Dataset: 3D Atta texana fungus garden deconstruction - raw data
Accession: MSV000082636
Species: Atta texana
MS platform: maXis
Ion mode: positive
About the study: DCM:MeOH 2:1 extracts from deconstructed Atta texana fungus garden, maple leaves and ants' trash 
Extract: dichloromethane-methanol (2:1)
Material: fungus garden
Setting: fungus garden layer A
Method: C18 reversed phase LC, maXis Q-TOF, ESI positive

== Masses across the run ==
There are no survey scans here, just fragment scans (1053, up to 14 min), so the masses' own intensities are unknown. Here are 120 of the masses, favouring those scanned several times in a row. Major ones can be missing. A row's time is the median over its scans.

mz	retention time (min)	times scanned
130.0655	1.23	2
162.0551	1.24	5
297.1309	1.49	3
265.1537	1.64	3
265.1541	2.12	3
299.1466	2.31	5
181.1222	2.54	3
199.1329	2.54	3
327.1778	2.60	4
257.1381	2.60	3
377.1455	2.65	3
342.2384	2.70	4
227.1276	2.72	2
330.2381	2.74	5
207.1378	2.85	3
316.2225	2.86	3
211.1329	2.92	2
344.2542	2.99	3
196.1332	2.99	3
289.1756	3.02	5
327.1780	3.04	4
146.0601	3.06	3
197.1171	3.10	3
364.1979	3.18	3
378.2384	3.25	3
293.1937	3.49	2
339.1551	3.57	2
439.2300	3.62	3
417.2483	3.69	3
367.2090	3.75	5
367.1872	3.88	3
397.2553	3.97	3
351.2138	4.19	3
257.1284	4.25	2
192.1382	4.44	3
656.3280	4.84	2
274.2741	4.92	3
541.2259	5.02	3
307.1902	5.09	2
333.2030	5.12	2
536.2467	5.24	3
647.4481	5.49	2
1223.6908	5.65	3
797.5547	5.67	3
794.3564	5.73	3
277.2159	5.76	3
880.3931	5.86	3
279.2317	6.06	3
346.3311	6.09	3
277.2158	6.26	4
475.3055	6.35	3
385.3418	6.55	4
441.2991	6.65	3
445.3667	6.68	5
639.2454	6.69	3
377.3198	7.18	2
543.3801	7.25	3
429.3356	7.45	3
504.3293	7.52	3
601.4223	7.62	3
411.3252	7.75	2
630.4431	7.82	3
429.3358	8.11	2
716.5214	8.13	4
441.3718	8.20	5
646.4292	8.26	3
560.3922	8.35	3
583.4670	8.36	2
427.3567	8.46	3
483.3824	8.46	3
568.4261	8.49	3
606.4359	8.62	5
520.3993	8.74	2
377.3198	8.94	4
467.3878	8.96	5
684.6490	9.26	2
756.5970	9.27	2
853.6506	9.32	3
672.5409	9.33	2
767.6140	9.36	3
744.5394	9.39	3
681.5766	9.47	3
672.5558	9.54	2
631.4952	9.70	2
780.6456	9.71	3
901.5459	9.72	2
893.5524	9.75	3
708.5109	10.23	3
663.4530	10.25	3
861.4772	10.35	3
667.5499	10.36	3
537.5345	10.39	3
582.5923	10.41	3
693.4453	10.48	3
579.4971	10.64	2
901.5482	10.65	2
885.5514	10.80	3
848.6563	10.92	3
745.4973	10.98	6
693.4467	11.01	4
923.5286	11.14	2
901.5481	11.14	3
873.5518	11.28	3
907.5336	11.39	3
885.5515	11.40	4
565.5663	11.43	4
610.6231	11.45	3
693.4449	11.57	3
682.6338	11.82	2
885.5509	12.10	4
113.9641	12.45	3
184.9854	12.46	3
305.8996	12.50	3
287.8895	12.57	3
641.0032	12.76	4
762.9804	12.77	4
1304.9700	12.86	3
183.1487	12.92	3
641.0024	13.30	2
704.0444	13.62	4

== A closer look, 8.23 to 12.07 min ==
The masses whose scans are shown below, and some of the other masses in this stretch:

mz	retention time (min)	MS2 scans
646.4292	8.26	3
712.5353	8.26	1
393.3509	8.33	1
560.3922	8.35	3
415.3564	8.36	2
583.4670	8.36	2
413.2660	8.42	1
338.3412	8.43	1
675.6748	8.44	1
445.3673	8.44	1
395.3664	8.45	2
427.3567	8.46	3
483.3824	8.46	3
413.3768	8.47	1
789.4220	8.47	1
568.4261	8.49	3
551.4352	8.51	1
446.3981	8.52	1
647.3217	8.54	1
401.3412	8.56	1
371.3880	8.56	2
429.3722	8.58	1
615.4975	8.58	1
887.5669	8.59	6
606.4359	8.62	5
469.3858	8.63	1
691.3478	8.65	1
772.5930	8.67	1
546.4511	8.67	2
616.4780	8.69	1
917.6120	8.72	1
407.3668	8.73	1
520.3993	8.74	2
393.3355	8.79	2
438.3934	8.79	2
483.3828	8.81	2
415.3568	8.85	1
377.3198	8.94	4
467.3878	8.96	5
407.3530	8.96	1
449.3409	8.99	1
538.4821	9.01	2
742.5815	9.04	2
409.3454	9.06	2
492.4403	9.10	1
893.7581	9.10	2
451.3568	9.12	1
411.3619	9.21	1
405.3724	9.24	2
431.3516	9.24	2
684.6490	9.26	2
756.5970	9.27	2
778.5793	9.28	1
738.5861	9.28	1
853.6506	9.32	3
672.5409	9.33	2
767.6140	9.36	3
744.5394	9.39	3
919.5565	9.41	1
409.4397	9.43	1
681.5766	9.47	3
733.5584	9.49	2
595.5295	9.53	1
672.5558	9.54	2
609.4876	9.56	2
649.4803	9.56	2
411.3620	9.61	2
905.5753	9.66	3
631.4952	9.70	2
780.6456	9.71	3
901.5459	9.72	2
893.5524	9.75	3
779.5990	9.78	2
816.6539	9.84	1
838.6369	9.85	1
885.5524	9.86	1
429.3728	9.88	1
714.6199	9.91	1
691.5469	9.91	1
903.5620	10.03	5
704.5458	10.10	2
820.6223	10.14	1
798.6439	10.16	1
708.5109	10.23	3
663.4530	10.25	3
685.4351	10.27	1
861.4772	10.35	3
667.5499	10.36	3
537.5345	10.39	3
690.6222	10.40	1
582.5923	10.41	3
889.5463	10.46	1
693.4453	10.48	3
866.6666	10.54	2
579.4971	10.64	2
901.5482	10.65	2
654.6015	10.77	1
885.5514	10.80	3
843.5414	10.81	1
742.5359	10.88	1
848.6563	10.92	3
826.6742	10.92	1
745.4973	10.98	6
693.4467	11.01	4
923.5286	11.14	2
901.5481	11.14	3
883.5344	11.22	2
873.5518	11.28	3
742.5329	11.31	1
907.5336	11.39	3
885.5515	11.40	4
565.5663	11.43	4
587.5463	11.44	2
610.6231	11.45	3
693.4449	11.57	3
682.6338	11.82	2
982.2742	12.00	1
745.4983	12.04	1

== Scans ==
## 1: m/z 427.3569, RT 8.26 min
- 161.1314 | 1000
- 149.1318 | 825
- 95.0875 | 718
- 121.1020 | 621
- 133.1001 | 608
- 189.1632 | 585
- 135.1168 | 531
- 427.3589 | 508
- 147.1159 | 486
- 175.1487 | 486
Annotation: Ion C29H47O2+, likely [M+H]+ of C29H46O2; structure open. A better scan would help confirm this.
Assigned peaks: 121.1020: C9H13+; 133.1001: C10H13+; 135.1168: C10H15+; 147.1159: C11H15+; 149.1318: C11H17+; 161.1314: C12H17+; 175.1487: C13H19+; 189.1632: C14H21+; 427.3589: C29H47O2+ (precursor)

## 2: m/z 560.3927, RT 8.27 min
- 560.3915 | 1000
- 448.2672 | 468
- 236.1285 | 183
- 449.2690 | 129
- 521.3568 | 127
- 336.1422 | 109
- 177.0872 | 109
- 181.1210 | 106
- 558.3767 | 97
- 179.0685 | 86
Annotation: Ion C31H55NNaO6+, likely [M+Na]+ of C31H55NO6; structure open. A better scan would help confirm this.
Assigned peaks: 179.0685: C8H12NaO3+; 236.1285: C13H18NO3+; 336.1422: C15H23NNaO6+; 448.2672: C23H39NNaO6+; 560.3915: C31H55NNaO6+ (precursor)

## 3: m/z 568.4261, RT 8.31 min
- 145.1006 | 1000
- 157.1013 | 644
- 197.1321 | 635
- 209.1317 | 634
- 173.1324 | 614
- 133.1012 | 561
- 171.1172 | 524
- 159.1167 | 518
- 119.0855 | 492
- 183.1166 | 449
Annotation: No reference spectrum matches. Formula candidates: C36H59NO2P+ 0.10. Small ions: 173.1324 C13H17+, 171.1172 C13H15+, 159.1167 C12H15+, 157.1013 C12H13+, 145.1006 C11H13+, 133.1012 C10H13+, 119.0855 C9H11+.

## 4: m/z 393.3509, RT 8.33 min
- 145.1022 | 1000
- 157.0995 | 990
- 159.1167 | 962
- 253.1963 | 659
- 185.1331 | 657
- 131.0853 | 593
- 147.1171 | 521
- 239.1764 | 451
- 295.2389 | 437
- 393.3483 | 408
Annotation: Ion formula C29H45+; adduct and structure open.

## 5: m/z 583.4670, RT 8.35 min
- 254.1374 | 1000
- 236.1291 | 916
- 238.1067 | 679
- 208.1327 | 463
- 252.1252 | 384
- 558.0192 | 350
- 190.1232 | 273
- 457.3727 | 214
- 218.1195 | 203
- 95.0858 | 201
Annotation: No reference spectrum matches. Formula: undetermined. Small ions: 95.0858 C7H11+.

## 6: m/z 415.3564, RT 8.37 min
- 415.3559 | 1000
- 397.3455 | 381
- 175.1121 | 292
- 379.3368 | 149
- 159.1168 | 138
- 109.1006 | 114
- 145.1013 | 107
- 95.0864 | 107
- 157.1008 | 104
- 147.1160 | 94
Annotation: Ion C28H47O2+, likely [M+H]+ of C28H46O2; structure open. Class: Steroids and steroid derivatives.
Candidates for C28H46O2 [M+H]+, with the chance of each: CC(C)C(C)CCC(C)C1CCC2C3C(C=O)=C4CC(O)CCC4(C)C3CCC12C 0.17; 7-Ketocampesterol, CC(C)C(C)CCC(C)C1CCC2C3C(=O)C=C4CC(O)CCC4(C)C3CCC12C 0.12; CCC(CCCC1CCC2C3C(=O)C=C4CC(O)CCC4(C)C3CCC12C)C(C)C 0.03; something else 0.68
Assigned peaks: 95.0864: C7H11+; 109.1006: C8H13+; 145.1013: C11H13+; 147.1160: C11H15+; 157.1008: C12H13+; 159.1168: C12H15+; 175.1121: C12H15O+; 379.3368: C28H43+; 397.3455: C28H45O+; 415.3559: C28H47O2+ (precursor)

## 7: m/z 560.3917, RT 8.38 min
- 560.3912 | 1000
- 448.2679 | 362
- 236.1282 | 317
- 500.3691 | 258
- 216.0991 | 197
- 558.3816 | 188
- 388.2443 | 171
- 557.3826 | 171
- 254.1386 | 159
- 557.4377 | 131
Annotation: Ion C31H55NNaO6+, likely [M+Na]+ of C31H55NO6; structure open.
Assigned peaks: 216.0991: C11H15NNaO2+; 236.1282: C13H18NO3+; 254.1386: C13H20NO4+; 388.2443: C21H35NNaO4+; 448.2679: C23H39NNaO6+; 500.3691: C29H51NNaO4+; 560.3912: C31H55NNaO6+ (precursor)

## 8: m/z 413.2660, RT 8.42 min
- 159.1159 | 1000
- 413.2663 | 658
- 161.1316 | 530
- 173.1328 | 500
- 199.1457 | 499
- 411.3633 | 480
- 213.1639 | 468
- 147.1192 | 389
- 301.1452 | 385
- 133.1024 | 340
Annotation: Ion C24H38NaO4+, likely [M+Na]+ of C24H38O4; structure open. Class: Steroids and steroid derivatives.
Candidates for C24H38O4 [M+Na]+, with the chance of each: Apocholic acid, CC(CCC(=O)O)C1CCC2=C3CCC4CC(O)CCC4(C)C3CC(O)C21C 0.46; something else 0.54
Assigned peaks: 159.1159: C12H15+; 161.1316: C12H17+; 173.1328: C13H17+; 213.1639: C16H21+; 413.2663: C24H38NaO4+ (precursor)

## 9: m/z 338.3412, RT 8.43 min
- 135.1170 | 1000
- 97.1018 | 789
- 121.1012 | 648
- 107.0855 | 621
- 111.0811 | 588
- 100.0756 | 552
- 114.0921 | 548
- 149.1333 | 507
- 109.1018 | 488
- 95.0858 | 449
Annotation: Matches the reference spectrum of FA 22:1 amide: C22H43NO, ion [M+H]+. Belongs to fatty acid amide.
Assigned peaks: 95.0858: C7H11+; 97.1018: C7H13+; 100.0756: C5H10NO+; 107.0855: C8H11+; 109.1018: C8H13+; 114.0921: C6H12NO+; 121.1012: C9H13+; 135.1170: C10H15+; 149.1333: C11H17+

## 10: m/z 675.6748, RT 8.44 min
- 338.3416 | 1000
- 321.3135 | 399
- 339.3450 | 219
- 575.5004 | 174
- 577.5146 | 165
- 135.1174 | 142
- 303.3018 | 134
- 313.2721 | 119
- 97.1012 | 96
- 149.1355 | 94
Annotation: Appears at about the same time as scan 9, and together they fit one molecule, C22H43NO, as [M+H]+ there and [2M+H]+ here. So this ion is probably C44H87N2O2+.
Assigned peaks: 97.1012: C7H13+; 135.1174: C10H15+; 303.3018: C17H39N2O2+; 321.3135: C22H41O+; 338.3416: C22H44NO+

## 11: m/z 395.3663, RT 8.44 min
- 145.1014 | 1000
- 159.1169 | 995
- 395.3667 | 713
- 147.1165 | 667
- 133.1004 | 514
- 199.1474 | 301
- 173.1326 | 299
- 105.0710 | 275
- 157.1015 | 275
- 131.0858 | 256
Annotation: Ion formula probably C29H47+. Class: Steroids and steroid derivatives.
Candidates, with the chance of each: Ikshusterol, CCC(CCC(C)C1CCC2C3C(O)C=C4CC(O)CCC4(C)C3CCC12C)C(C)C as [M+H-2H2O]+ 0.19; Stigmast-4-ene-3,6-diol, CCC(CCC(C)C1CCC2C3CC(O)C4=CC(O)CCC4(C)C3CCC12C)C(C)C as [M+H-2H2O]+ 0.04; CCC(CCC(C)C1CCC2C3C=CC4=CC=CCC4(C)C3CCC12C)C(C)C as [M+H]+ 0.04; something else 0.73
Assigned peaks: 131.0858: C10H11+; 133.1004: C10H13+; 145.1014: C11H13+; 147.1165: C11H15+; 157.1015: C12H13+; 159.1169: C12H15+; 173.1326: C13H17+; 199.1474: C15H19+; 395.3667: C29H47+ (precursor)

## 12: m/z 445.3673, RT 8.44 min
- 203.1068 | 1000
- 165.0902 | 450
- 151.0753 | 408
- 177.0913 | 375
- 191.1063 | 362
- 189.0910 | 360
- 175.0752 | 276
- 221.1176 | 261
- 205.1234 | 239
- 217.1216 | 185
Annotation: Ion formula probably C29H49O3+. A better scan would help confirm this.
Assigned peaks: 151.0753: C9H11O2+; 165.0902: C10H13O2+; 175.0752: C11H11O2+; 177.0913: C11H13O2+; 189.0910: C12H13O2+; 191.1063: C12H15O2+; 203.1068: C13H15O2+; 217.1216: C14H17O2+; 221.1176: C13H17O3+

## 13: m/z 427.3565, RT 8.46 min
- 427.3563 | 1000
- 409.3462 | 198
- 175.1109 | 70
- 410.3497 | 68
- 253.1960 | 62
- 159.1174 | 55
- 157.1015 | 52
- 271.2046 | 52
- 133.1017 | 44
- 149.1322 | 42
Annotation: Ion C29H47O2+, likely [M+H]+ of C29H46O2; structure open.
Assigned peaks: 133.1017: C10H13+; 149.1322: C11H17+; 157.1015: C12H13+; 159.1174: C12H15+; 175.1109: C12H15O+; 253.1960: C19H25+; 271.2046: C19H27O+; 409.3462: C29H45O+; 427.3563: C29H47O2+ (precursor)

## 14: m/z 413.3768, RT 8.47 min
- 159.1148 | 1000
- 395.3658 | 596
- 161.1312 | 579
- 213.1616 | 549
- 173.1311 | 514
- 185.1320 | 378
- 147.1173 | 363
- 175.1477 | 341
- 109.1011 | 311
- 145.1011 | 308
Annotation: Ion formula C29H49O+; adduct and structure open. A better scan would help confirm this.

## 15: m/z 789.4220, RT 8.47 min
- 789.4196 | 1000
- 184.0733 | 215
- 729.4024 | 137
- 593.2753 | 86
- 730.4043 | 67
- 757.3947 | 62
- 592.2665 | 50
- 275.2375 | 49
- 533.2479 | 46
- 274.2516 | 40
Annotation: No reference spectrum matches. Formula: undetermined. Neutral losses: CH4O to 757.3947, C2H4O2 to 729.4024.

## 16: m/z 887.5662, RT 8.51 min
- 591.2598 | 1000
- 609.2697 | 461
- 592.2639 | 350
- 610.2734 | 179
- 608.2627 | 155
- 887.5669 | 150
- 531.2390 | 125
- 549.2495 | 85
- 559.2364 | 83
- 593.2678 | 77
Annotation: Ion formula probably C55H75N4O6+. Another ion of the same compound would help confirm this.
Assigned peaks: 531.2390: C33H31N4O3+; 549.2495: C33H33N4O4+; 559.2364: C34H31N4O4+; 591.2598: C35H35N4O5+; 608.2627: C35H36N4O6+•; 609.2697: C35H37N4O6+; 887.5669: C55H75N4O6+ (precursor)

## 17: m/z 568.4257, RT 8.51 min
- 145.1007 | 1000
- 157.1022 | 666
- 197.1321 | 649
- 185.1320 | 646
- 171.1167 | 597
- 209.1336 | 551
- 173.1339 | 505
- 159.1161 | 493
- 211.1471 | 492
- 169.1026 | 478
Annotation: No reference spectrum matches. Formula: undetermined. Small ions: 171.1167 C13H15+, 159.1161 C12H15+, 145.1007 C11H13+.

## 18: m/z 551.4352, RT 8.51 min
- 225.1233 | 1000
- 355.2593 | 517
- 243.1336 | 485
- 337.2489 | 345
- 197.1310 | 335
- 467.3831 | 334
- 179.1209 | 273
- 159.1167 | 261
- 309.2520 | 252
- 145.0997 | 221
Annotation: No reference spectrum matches. Formula: undetermined. Small ions: 159.1167 C12H15+.

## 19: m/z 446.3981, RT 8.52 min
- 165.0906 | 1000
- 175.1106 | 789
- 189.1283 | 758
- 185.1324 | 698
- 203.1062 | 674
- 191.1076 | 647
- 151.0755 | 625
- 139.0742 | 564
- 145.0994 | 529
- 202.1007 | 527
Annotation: Ion formula probably C29H52NO2+. A better scan would help confirm this.

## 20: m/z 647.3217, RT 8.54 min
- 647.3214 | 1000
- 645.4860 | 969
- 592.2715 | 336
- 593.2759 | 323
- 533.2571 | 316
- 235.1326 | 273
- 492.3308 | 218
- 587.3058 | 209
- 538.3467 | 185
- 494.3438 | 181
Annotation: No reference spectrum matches. Formula: undetermined.

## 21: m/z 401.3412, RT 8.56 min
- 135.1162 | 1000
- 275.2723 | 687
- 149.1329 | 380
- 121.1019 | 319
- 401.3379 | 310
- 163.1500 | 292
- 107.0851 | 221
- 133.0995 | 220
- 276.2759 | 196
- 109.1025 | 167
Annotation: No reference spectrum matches. Formula candidates: C27H45O2+ 0.77. If C27H45O2+: peaks explained: 275.2723 C20H35+, 149.1329 C11H17+, 135.1162 C10H15+, 121.1019 C9H13+, 107.0851 C8H11+.

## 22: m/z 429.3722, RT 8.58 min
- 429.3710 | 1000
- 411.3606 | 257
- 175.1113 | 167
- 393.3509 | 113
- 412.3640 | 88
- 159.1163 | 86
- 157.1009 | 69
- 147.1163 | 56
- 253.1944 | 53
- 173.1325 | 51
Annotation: [M+H]+ of C29H48O2; a weak lead is CCC(CCC(C)C1CCC2C3C(=O)C=C4CC(O)CCC4(C)C3CCC12C)C(C)C or something close to it. Class: Steroids and steroid derivatives.
Candidates for C29H48O2 [M+H]+, with the chance of each: CCC(CCC(C)C1CCC2C3C(=O)C=C4CC(O)CCC4(C)C3CCC12C)C(C)C 0.35; CCC(CCC(C)C1CCC2C3C(C=O)=C4CC(O)CCC4(C)C3CCC12C)C(C)C 0.07; Stigmastane-3,6-dione, CCC(CCC(C)C1CCC2C3CC(=O)C4CC(=O)CCC4(C)C3CCC12C)C(C)C 0.05; something else 0.53
Assigned peaks: 147.1163: C11H15+; 157.1009: C12H13+; 159.1163: C12H15+; 173.1325: C13H17+; 175.1113: C12H15O+; 393.3509: C29H45+; 411.3606: C29H47O+; 429.3710: C29H49O2+ (precursor)

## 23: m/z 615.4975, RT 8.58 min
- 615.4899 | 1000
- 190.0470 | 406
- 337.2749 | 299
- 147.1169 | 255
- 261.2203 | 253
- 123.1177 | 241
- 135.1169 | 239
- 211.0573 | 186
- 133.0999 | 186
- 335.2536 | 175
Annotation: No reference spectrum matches. Formula: undetermined. Small ions: 147.1169 C11H15+, 135.1169 C10H15+.

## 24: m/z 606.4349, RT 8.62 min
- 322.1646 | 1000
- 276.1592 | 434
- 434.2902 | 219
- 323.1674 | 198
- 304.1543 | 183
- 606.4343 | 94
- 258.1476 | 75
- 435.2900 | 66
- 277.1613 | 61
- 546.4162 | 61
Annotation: Ion formula probably C35H60NO7+. A better scan would help confirm this.
Assigned peaks: 258.1476: C16H20NO2+; 276.1592: C16H22NO3+; 304.1543: C17H22NO4+; 322.1646: C17H24NO5+; 434.2902: C25H40NO5+; 546.4162: C33H56NO5+; 606.4343: C35H60NO7+ (precursor)

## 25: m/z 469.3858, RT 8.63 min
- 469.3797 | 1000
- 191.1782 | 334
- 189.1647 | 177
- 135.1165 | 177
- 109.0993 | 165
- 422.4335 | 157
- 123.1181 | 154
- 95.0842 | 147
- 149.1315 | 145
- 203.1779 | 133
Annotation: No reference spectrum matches. Formula: undetermined. Small ions: 135.1165 C10H15+.

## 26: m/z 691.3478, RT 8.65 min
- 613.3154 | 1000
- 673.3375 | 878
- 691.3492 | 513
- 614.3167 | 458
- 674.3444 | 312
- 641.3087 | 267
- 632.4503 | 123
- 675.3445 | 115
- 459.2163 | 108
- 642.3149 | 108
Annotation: Ion formula probably C41H47N4O6+.
Assigned peaks: 613.3154: C39H41N4O3+; 641.3087: C40H41N4O4+; 673.3375: C41H45N4O5+; 674.3444: C41H46N4O5+•; 691.3492: C41H47N4O6+ (precursor)

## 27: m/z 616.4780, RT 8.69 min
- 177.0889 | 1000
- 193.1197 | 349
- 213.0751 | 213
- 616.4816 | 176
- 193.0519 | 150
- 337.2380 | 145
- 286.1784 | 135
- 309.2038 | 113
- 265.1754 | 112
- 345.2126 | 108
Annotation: Likely siloxane background ion. A better scan would help confirm this.

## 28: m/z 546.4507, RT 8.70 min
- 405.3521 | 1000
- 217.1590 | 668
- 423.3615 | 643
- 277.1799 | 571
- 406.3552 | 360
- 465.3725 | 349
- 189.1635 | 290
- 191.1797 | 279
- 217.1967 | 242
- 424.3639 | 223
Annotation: Ion C34H60NO4+, likely [M+NH4]+ of C34H56O4; structure open.
Assigned peaks: 189.1635: C14H21+; 191.1797: C14H23+; 217.1590: C15H21O+; 277.1799: C17H25O3+; 465.3725: C32H49O2+

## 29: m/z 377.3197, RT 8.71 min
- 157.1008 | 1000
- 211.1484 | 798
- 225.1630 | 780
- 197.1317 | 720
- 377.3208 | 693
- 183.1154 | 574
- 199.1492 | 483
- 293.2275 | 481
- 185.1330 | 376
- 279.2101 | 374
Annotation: Ion formula probably C28H41+.
Assigned peaks: 157.1008: C12H13+; 185.1330: C14H17+; 197.1317: C15H17+; 211.1484: C16H19+; 225.1630: C17H21+; 279.2101: C21H27+; 293.2275: C22H29+; 377.3208: C28H41+ (precursor)

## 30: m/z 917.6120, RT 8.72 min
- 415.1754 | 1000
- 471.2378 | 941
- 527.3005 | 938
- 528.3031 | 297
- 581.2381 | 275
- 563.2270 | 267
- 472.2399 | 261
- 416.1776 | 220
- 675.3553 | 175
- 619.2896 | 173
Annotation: [M+H]+ of C56H84O10; best candidate, uncertain: CC(C)(C)c1cc(CCC(=O)OCC(CO)(COC(=O)CCc2cc(C(C)(C)C)c(O)c(C(C)(C)C)c2)COC(=O)CCc2cc(C(C)(C)C)c(O)c(C(C)(C)C)c2)cc(C(C)(C)C)c1O. A better scan would help confirm this.
Candidates for C56H84O10 [M+H]+, with the chance of each: CC(C)(C)c1cc(CCC(=O)OCC(CO)(COC(=O)CCc2cc(C(C)(C)C)c(O)c(C(C)(C)C)c2)COC(=O)CCc2cc(C(C)(C)C)c(O)c(C(C)(C)C)c2)cc(C(C)(C)C)c1O 0.60; something else 0.40
Assigned peaks: 415.1754: C23H27O7+; 471.2378: C27H35O7+; 527.3005: C31H43O7+; 563.2270: C32H35O9+; 581.2381: C32H37O10+; 619.2896: C36H43O9+; 675.3553: C40H51O9+

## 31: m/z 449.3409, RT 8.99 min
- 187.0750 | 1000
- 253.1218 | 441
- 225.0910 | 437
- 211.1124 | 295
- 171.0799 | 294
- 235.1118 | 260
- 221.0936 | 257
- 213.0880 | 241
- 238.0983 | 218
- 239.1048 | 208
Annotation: Ion formula probably C31H45O2+. Class: Prenol lipids.
Assigned peaks: 171.0799: C12H11O+; 187.0750: C12H11O2+; 211.1124: C15H15O+; 225.0910: C15H13O2+; 235.1118: C17H15O+; 238.0983: C16H14O2+•; 253.1218: C17H17O2+

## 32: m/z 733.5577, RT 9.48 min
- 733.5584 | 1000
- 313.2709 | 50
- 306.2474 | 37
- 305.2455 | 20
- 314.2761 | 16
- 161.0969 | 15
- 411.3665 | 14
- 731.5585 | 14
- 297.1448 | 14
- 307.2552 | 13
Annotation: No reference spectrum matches. Formula: undetermined.

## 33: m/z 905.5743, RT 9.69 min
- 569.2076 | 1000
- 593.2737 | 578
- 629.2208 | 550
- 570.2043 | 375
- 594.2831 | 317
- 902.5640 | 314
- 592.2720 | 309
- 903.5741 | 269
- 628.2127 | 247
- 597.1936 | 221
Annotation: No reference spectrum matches. Formula: undetermined.

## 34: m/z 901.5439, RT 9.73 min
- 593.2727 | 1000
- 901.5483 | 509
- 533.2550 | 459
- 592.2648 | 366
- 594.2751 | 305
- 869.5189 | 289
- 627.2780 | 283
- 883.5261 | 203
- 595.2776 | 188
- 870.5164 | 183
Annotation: Ion formula probably C55H73N4O7+. A better scan would help confirm this.
Assigned peaks: 592.2648: C35H36N4O5+•; 593.2727: C35H37N4O5+; 627.2780: C35H39N4O7+; 869.5189: C54H69N4O6+; 901.5483: C55H73N4O7+ (precursor)

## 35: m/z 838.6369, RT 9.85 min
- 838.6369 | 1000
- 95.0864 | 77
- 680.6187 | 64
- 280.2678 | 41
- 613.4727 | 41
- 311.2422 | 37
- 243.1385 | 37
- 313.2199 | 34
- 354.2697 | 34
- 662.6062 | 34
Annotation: Likely the lipid HexCer 40:1;O4 (C46H89NO10, [M+Na]+). Another ion of the same compound would help confirm this.
Assigned peaks: 95.0864: C7H11+; 243.1385: C16H19O2+; 662.6062: C40H81NNaO4+; 838.6369: C46H89NNaO10+ (precursor)

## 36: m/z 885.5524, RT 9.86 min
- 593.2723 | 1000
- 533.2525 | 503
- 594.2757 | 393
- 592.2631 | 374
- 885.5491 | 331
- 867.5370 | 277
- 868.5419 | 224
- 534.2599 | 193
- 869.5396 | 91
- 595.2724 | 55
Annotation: Ion formula probably C55H73N4O6+. A better scan would help confirm this.
Assigned peaks: 533.2525: C33H33N4O3+; 534.2599: C30H36N3O6+; 593.2723: C35H37N4O5+; 867.5370: C55H71N4O5+; 885.5491: C55H73N4O6+ (precursor)

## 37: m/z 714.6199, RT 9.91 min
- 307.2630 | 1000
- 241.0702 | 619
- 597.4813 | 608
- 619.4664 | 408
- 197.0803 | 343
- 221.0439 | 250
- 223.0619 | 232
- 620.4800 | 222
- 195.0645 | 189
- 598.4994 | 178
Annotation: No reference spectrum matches. Formula: undetermined.

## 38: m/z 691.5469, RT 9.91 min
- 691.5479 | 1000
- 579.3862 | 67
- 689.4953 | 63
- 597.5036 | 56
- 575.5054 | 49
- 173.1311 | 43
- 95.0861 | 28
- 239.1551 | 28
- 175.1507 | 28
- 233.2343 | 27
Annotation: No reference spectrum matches. Formula: undetermined. Small ions: 95.0861 C7H11+.

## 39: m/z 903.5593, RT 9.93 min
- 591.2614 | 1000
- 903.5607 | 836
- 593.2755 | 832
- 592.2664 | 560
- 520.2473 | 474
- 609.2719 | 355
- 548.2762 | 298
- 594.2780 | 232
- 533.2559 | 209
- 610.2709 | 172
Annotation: Ion C55H75N4O7+, likely [M+H]+ of C55H74N4O7; structure open.
Assigned peaks: 520.2473: C34H34NO4+; 533.2559: C33H33N4O3+; 591.2614: C35H35N4O5+; 592.2664: C37H38NO6+; 593.2755: C35H37N4O5+; 609.2719: C35H37N4O6+; 903.5607: C55H75N4O7+ (precursor)

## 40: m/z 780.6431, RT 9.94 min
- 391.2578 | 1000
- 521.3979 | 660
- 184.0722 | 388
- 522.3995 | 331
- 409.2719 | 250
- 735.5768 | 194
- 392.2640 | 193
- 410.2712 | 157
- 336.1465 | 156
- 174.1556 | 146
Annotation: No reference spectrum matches. Formula: undetermined.

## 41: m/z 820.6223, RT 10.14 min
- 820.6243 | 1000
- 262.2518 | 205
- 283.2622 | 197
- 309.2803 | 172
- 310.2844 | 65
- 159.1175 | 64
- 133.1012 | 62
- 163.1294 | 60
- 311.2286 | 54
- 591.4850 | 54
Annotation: Likely the lipid HexCer 40:2;O3 (C46H87NO9, [M+Na]+). Another ion of the same compound would help confirm this.
Assigned peaks: 133.1012: C10H13+; 159.1175: C12H15+; 262.2518: C18H32N+; 283.2622: C18H35O2+; 820.6243: C46H87NNaO9+ (precursor)

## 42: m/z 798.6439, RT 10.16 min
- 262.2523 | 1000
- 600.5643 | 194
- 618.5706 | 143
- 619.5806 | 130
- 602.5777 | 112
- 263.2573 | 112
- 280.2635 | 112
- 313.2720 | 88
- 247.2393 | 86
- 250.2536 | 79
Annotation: Ion C46H88NO9+, likely [M+H]+ of C46H87NO9; structure open.
Assigned peaks: 250.2536: C17H32N+; 262.2523: C18H32N+; 280.2635: C18H34NO+; 313.2720: C19H37O3+; 600.5643: C44H72+•; 602.5777: C44H74+•; 618.5706: C44H74O+•; 619.5806: C44H75O+

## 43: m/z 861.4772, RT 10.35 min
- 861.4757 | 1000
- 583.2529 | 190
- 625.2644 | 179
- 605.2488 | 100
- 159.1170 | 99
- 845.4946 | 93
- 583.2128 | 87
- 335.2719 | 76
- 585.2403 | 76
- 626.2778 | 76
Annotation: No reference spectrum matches. Formula: undetermined. Small ions: 159.1170 C12H15+.

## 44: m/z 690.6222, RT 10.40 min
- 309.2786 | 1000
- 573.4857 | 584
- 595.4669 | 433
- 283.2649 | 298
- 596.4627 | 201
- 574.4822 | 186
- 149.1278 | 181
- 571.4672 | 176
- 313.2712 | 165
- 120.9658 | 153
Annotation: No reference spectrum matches. Formula: undetermined. Small ions: 149.1278 C6H17N2O2+.

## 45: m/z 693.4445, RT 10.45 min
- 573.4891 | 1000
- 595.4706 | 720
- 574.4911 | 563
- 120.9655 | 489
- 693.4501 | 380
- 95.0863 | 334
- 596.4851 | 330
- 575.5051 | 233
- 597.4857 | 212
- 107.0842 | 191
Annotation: Ion formula probably C37H67NaO8P+.

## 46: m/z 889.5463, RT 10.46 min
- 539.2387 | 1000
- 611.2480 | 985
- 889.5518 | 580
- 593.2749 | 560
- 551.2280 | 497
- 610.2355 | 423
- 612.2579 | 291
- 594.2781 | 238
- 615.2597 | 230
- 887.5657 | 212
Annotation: Ion formula probably C54H73N4O7+. This spectrum alone may not be enough to confirm it.
Assigned peaks: 539.2387: C32H33N3O5+•; 551.2280: C32H31N4O5+; 593.2749: C35H37N4O5+; 611.2480: C34H35N4O7+; 612.2579: C34H36N4O7+•; 615.2597: C39H37NO6+•; 889.5518: C54H73N4O7+ (precursor)

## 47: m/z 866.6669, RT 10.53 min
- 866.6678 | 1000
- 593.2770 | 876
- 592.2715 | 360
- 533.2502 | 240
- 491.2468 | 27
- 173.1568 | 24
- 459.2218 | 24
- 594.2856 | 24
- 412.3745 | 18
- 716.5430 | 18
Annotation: Ion formula C48H93NNaO10+; adduct and structure open. Another ion of the same compound would help confirm this. Much of the strong signal is not assigned to this ion.

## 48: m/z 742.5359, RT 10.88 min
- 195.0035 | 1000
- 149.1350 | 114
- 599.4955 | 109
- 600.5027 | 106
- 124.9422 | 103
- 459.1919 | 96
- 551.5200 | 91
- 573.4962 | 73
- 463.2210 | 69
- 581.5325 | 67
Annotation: Ion formula probably C39H78NNaO8P+. Class: Glycerophospholipids.
Assigned peaks: 195.0035: C3H9NaO6P+

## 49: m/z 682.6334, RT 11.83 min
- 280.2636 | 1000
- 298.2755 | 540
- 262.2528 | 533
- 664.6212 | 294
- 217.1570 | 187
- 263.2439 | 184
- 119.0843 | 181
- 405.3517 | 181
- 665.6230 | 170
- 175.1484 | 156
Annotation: Likely the lipid Cer 42:1;O4 (C42H83NO5, [M+H]+).

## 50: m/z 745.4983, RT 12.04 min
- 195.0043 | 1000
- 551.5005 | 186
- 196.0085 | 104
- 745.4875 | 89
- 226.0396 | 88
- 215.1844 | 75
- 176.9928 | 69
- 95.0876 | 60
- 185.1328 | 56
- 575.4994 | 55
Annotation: Ion formula probably C38H75NaO10P+.
Assigned peaks: 176.9928: C3H7NaO5P+; 185.1328: C14H17+; 575.4994: C35H68NaO4+

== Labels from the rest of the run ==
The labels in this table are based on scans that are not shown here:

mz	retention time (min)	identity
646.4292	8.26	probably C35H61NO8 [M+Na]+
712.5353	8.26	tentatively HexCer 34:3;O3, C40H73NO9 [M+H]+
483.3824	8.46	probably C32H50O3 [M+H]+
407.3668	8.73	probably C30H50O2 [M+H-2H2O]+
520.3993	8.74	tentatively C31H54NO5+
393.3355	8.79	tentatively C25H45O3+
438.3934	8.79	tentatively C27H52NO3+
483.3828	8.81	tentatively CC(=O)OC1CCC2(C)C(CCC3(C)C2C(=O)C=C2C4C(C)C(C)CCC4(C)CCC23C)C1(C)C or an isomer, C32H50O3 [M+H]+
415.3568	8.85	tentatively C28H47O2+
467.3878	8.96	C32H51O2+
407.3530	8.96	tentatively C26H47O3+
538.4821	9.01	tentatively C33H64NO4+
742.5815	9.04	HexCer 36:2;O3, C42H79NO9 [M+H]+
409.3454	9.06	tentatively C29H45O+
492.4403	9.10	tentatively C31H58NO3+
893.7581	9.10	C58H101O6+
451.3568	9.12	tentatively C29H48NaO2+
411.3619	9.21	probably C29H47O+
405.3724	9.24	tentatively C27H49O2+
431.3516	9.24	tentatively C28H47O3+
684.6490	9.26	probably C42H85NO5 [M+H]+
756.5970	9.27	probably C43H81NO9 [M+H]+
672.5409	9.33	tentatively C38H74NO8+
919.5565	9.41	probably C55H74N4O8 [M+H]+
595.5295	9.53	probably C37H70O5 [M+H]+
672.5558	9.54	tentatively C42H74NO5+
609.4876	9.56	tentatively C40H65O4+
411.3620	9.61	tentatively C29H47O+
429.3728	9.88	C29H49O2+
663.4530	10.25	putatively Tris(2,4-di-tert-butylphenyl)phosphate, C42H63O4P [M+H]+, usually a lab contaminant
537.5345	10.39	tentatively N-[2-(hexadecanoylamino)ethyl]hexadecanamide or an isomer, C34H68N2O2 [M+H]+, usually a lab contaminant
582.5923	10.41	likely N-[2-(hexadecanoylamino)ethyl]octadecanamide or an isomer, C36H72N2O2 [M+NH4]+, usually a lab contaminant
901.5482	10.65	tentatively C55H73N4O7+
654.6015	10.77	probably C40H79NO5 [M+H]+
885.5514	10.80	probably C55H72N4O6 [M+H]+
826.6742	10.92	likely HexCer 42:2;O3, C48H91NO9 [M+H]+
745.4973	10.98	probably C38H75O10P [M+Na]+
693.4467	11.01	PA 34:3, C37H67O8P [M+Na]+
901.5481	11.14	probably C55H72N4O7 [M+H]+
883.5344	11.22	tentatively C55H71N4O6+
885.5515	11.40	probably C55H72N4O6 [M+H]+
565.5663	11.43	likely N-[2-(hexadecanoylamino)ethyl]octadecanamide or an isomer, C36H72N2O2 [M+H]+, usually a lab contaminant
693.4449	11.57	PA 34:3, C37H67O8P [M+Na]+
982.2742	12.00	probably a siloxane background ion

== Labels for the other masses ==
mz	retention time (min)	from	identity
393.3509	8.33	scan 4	probably C29H45+
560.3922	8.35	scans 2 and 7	probably C31H55NO6 [M+Na]+
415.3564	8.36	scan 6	probably C28H46O2 [M+H]+
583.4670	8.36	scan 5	unknown
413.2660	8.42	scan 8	probably C24H38O4 [M+Na]+
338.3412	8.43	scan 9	putatively FA 22:1 amide, C22H43NO [M+H]+, usually a lab contaminant
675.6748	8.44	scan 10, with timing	probably [2M+H]+ of the molecule that gives 338.3412 (putatively FA 22:1 amide), usually a lab contaminant
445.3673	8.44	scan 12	tentatively C29H49O3+
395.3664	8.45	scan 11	tentatively C29H47+
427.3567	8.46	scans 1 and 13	probably C29H46O2 [M+H]+
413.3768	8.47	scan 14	probably C29H49O+
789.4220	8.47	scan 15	unknown
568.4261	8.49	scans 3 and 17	unknown
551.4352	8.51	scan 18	unknown
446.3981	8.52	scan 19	tentatively C29H52NO2+
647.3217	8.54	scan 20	unknown
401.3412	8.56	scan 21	unknown
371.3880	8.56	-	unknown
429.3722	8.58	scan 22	tentatively CCC(CCC(C)C1CCC2C3C(=O)C=C4CC(O)CCC4(C)C3CCC12C)C(C)C or an isomer, C29H48O2 [M+H]+
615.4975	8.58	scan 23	unknown
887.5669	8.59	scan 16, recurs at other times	tentatively C55H75N4O6+ (perhaps background, or a peak's tail)
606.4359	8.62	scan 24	tentatively C35H60NO7+
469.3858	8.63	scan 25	unknown
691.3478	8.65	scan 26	tentatively C41H47N4O6+
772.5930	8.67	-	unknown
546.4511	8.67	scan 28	probably C34H56O4 [M+NH4]+
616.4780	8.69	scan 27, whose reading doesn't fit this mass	unknown
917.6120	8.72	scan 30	tentatively CC(C)(C)c1cc(CCC(=O)OCC(CO)(COC(=O)CCc2cc(C(C)(C)C)c(O)c(C(C)(C)C)c2)COC(=O)CCc2cc(C(C)(C)C)c(O)c(C(C)(C)C)c2)cc(C(C)(C)C)c1O, C56H84O10 [M+H]+, usually a lab contaminant
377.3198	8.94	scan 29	tentatively C28H41+
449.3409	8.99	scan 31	tentatively C31H45O2+
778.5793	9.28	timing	probably [M+Na]+ of the molecule that gives 756.5970 (C43H81NO9)
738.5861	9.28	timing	probably [M+H-H2O]+ of the molecule that gives 756.5970 (C43H81NO9)
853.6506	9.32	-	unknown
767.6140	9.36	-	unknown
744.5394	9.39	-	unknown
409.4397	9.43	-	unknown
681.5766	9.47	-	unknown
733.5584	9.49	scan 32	unknown
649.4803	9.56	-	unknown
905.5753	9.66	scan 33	unknown
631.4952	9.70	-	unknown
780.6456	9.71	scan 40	unknown
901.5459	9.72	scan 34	tentatively C55H73N4O7+
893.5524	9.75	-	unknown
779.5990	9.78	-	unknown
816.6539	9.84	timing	probably [M+H]+ of the molecule that gives 838.6369 (likely HexCer 40:1;O4)
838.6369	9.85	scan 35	likely HexCer 40:1;O4, C46H89NO10 [M+Na]+
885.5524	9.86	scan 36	tentatively C55H73N4O6+
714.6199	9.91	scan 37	unknown
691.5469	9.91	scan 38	unknown
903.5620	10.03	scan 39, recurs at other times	probably C55H74N4O7 [M+H]+ (perhaps background, or a peak's tail)
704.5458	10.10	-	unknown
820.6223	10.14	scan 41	likely HexCer 40:2;O3, C46H87NO9 [M+Na]+
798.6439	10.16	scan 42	probably C46H87NO9 [M+H]+
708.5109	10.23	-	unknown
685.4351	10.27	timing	probably [M+Na]+ of the molecule that gives 663.4530 (putatively Tris(2,4-di-tert-butylphenyl)phosphate), usually a lab contaminant
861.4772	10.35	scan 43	unknown
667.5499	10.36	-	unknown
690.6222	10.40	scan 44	unknown
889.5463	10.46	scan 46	tentatively C54H73N4O7+
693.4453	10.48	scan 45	tentatively C37H67NaO8P+
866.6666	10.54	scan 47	probably C48H93NNaO10+ (the spectrum may be mixed)
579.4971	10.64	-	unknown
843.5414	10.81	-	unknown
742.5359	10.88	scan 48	tentatively C39H78NNaO8P+
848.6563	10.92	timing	probably [M+Na]+ of the molecule that gives 826.6742 (likely HexCer 42:2;O3)
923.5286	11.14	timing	probably [M+Na]+ of the molecule that gives 901.5481 (C55H72N4O7)
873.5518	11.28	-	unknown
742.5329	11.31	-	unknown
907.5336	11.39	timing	probably [M+Na]+ of the molecule that gives 885.5515 (C55H72N4O6)
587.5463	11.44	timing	probably [M+Na]+ of the molecule that gives 565.5663 (likely N-[2-(hexadecanoylamino)ethyl]octadecanamide or an isomer), usually a lab contaminant
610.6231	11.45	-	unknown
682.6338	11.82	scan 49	likely Cer 42:1;O4, C42H83NO5 [M+H]+
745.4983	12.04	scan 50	tentatively C38H75NaO10P+

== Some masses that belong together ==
- At 8.43 min, 2 masses probably come from one molecule, putatively FA 22:1 amide (C22H43NO), usually a lab contaminant: 338.3412 [M+H]+ and 675.6748 [2M+H]+.
- At 9.27 min, 3 masses probably come from one molecule, C43H81NO9: 756.5970 [M+H]+, 778.5793 [M+Na]+ and 738.5861 [M+H-H2O]+.
- At 9.85 min, 2 masses probably come from one molecule, likely HexCer 40:1;O4 (C46H89NO10): 838.6369 [M+Na]+ and 816.6539 [M+H]+.
- At 10.25 min, 2 masses probably come from one molecule, putatively Tris(2,4-di-tert-butylphenyl)phosphate (C42H63O4P), usually a lab contaminant: 663.4530 [M+H]+ and 685.4351 [M+Na]+.
- At 10.92 min, 2 masses probably come from one molecule, likely HexCer 42:2;O3 (C48H91NO9): 826.6742 [M+H]+ and 848.6563 [M+Na]+.
- At 11.14 min, 2 masses probably come from one molecule, C55H72N4O7: 901.5481 [M+H]+ and 923.5286 [M+Na]+.
- At 11.40 min, 2 masses probably come from one molecule, C55H72N4O6: 885.5515 [M+H]+ and 907.5336 [M+Na]+.
- At 11.43 min, 2 masses probably come from one molecule, likely N-[2-(hexadecanoylamino)ethyl]octadecanamide or an isomer (C36H72N2O2), usually a lab contaminant: 565.5663 [M+H]+ and 587.5463 [M+Na]+.